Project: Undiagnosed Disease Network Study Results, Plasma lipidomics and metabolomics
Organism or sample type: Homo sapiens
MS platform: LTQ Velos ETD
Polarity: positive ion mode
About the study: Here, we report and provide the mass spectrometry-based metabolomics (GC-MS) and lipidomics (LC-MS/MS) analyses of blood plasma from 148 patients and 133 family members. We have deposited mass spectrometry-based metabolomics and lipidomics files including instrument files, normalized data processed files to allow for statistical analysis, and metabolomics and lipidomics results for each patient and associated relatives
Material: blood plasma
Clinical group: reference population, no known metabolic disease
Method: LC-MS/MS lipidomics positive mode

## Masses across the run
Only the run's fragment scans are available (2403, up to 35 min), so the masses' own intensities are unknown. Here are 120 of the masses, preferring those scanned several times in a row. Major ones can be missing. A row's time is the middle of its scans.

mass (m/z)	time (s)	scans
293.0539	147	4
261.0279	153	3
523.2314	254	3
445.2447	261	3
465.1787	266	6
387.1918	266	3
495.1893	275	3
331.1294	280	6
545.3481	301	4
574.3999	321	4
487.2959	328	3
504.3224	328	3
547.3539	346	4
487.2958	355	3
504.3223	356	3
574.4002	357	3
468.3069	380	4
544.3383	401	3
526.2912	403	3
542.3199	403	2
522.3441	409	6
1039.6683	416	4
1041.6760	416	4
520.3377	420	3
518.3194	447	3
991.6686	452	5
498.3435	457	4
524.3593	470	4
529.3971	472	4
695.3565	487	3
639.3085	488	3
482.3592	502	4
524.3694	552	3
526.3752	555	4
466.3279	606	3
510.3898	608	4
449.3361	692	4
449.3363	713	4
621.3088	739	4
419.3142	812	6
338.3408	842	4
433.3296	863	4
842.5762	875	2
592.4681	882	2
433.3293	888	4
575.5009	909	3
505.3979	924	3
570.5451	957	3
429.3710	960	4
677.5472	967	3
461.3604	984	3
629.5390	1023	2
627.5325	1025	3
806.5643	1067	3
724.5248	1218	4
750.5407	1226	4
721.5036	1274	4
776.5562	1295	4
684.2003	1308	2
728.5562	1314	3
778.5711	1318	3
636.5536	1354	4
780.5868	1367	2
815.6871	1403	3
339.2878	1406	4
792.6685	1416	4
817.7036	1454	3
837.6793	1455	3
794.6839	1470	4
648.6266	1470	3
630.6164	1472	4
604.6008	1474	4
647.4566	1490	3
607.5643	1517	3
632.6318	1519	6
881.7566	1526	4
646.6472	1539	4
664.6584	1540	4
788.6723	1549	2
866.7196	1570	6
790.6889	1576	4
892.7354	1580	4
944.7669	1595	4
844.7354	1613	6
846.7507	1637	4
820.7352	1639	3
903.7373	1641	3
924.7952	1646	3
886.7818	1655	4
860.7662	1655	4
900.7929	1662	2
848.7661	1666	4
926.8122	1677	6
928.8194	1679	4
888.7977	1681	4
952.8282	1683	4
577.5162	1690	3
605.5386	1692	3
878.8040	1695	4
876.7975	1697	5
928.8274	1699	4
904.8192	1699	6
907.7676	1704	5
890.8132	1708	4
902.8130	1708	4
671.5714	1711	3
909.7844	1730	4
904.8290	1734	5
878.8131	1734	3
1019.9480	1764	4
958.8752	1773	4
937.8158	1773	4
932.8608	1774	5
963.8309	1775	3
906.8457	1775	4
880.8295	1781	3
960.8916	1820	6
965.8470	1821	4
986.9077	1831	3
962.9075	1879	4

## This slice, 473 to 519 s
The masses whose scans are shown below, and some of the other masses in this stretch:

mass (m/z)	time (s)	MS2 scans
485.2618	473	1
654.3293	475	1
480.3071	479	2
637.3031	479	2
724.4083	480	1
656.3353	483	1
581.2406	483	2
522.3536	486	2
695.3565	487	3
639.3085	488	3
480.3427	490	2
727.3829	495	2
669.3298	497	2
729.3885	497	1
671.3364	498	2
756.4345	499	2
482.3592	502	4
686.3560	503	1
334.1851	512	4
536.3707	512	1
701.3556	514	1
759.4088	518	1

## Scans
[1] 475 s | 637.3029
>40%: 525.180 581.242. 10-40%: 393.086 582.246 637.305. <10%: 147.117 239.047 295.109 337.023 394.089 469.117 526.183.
Ion formula probably C33H51O8P2+.
Annotated peaks: m/z 637.305 precursor | m/z 581.242 C29H43O8P2+ (loss of C4H8) | m/z 525.180 C25H35O8P2+ (loss of C8H16) | m/z 469.117 C21H27O8P2+ (loss of C12H24) | m/z 393.086 C15H23O8P2+ | m/z 337.023 C11H15O8P2+
Structure candidates for C33H50O8P2 [M+H]+, most likely first: CC(C)(C)c1ccc(OP2(=O)OCC3(CO2)COP(=O)(Oc2ccc(C(C)(C)C)cc2C(C)(C)C)OC3)c(C(C)(C)C)c1: 47% | not listed: 53%

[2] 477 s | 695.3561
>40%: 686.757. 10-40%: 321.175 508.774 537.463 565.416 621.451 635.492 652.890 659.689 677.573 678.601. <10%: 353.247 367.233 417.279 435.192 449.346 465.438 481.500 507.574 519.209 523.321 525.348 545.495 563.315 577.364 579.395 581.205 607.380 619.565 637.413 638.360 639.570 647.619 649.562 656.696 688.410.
Ion formula probably C35H57N2O8P2+. This ion alone may not settle the call.

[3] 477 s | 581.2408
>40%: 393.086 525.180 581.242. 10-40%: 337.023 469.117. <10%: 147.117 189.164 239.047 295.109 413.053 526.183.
Neutral losses: C4H8 to 525.180. Fragments with one fitting formula: 147.117 C11H15+. Candidate ion formulas, none certain: C29H43O8P2+, score 0.13.

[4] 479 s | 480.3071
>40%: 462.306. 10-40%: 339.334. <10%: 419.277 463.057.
Composition C23H47NO7P+; not identified further. A better scan would help confirm this. Some main peaks are unassigned, so the spectrum may be mixed.

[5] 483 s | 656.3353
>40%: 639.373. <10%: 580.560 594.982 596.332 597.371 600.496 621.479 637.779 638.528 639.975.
Ion formula probably C33H54NO8P2+. The selected precursor is its M+2 isotope peak.

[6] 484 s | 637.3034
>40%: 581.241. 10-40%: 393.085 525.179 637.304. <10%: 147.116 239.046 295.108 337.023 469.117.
Ion formula probably C33H51O8P2+. This ion alone may not settle the call.
Annotated peaks: m/z 637.304 precursor | m/z 581.241 C29H43O8P2+ (loss of C4H8) | m/z 525.179 C25H35O8P2+ (loss of C8H16) | m/z 469.117 C21H27O8P2+ (loss of C12H24) | m/z 393.085 C15H23O8P2+ | m/z 337.023 C11H15O8P2+

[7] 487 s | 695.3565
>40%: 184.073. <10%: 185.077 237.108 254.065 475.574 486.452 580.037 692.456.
Ion formula probably C35H57N2O8P2+. This ion alone may not settle the call.
Annotated peaks: m/z 184.073 C5H15NO4P+

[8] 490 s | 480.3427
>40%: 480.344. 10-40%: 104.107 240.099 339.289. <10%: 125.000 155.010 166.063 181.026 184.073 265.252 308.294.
Likely formula C24H50NO6P ([M+H]+, ion C24H51NO6P+). Likely class: Glycerophospholipids.
Annotated peaks: m/z 480.344 precursor | m/z 339.289 C21H39O3+ | m/z 308.294 C20H38NO+ | m/z 240.099 C8H19NO5P+ | m/z 184.073 C5H15NO4P+ | m/z 181.026 C5H10O5P+ | m/z 125.000 C2H6O4P+ | m/z 104.107 C5H14NO+

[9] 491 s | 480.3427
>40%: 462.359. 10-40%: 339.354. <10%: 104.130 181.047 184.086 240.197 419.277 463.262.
Ion formula probably C24H51NO6P+.

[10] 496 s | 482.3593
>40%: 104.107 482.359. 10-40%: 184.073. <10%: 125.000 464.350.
Probably LPC O-16:0, C24H52NO6P, as [M+H]+.
Annotated peaks: m/z 482.359 precursor | m/z 184.073 C5H15NO4P+ | m/z 125.000 C2H6O4P+ | m/z 104.107 C5H14NO+

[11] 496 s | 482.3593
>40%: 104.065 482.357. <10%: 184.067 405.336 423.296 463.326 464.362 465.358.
Composition C24H53NO6P+; not identified further. A better scan would help confirm this. Some main peaks are unassigned, so the spectrum may be mixed.

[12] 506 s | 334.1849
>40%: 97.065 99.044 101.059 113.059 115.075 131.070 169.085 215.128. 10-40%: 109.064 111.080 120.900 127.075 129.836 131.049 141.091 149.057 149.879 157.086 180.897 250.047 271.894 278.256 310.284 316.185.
Ion formula probably C15H28NO7+. The call may need more than this one scan.
Annotated peaks: m/z 215.128 C11H19O4+ (loss of C4H9NO3) | m/z 169.085 C9H13O3+ (loss of C6H15NO4) | m/z 157.086 C8H13O3+ (loss of C7H15NO4) | m/z 141.091 C8H13O2+ (loss of C7H15NO5) | m/z 131.070 C6H11O3+ | m/z 131.049 C9H7O+ | m/z 127.075 C7H11O2+ | m/z 115.075 C6H11O2+ | m/z 113.059 C6H9O2+ | m/z 111.080 C7H11O+ | m/z 109.064 C7H9O+ | m/z 101.059 C5H9O2+ | m/z 99.044 C5H7O2+ | m/z 97.065 C6H9O+

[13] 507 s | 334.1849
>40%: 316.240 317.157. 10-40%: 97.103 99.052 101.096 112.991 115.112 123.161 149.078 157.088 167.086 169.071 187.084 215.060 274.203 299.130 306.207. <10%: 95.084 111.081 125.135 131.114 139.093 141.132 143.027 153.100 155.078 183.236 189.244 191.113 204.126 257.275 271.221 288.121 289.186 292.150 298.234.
Fragments with one fitting formula: 101.096 C6H13O+.

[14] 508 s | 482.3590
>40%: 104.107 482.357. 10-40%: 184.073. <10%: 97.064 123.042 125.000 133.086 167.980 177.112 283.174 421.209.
A weak lead: LPC O-16:0, C24H52NO6P, [M+H]+.
Annotated peaks: m/z 482.357 precursor | m/z 184.073 C5H15NO4P+ | m/z 104.107 C5H14NO+

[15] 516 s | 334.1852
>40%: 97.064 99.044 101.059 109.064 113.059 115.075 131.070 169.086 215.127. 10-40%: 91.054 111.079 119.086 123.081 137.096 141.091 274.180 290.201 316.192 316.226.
Ion formula probably C15H28NO7+. The call may need more than this one scan.
Annotated peaks: m/z 215.127 C11H19O4+ (loss of C4H9NO3) | m/z 169.086 C9H13O3+ (loss of C6H15NO4) | m/z 141.091 C8H13O2+ (loss of C7H15NO5) | m/z 137.096 C9H13O+ (loss of C6H15NO6) | m/z 131.070 C6H11O3+ | m/z 123.081 C8H11O+ | m/z 119.086 C9H11+ | m/z 115.075 C6H11O2+ | m/z 113.059 C6H9O2+ | m/z 111.079 C7H11O+ | m/z 109.064 C7H9O+ | m/z 101.059 C5H9O2+ | m/z 99.044 C5H7O2+ | m/z 97.064 C6H9O+ | m/z 91.054 C7H7+

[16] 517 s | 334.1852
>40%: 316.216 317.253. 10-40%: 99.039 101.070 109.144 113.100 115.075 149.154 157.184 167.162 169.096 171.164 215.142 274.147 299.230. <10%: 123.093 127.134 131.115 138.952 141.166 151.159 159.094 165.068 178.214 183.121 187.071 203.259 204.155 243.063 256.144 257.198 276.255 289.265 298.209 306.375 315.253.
Fragments with one fitting formula: 115.075 C6H11O2+, 101.070 C4H9N2O+.

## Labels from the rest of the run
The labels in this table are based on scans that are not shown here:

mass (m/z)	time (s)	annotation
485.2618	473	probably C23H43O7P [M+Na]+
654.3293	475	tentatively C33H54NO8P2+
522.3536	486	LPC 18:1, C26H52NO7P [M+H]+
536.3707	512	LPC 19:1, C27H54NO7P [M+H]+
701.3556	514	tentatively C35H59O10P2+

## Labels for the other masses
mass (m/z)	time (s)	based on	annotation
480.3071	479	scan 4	probably C23H47NO7P+ (the spectrum may be mixed)
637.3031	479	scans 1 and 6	tentatively C33H51O8P2+
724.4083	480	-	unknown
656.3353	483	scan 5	perhaps an isotope peak of C33H54NO8P2+
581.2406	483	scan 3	unknown
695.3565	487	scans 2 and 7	tentatively C35H57N2O8P2+
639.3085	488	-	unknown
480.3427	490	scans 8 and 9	probably C24H50NO6P [M+H]+
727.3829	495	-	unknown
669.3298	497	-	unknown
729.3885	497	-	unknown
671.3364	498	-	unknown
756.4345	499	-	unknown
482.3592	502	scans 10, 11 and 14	likely LPC O-16:0, C24H52NO6P [M+H]+
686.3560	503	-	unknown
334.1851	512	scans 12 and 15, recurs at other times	tentatively C15H28NO7+ (perhaps background, or a peak's tail)
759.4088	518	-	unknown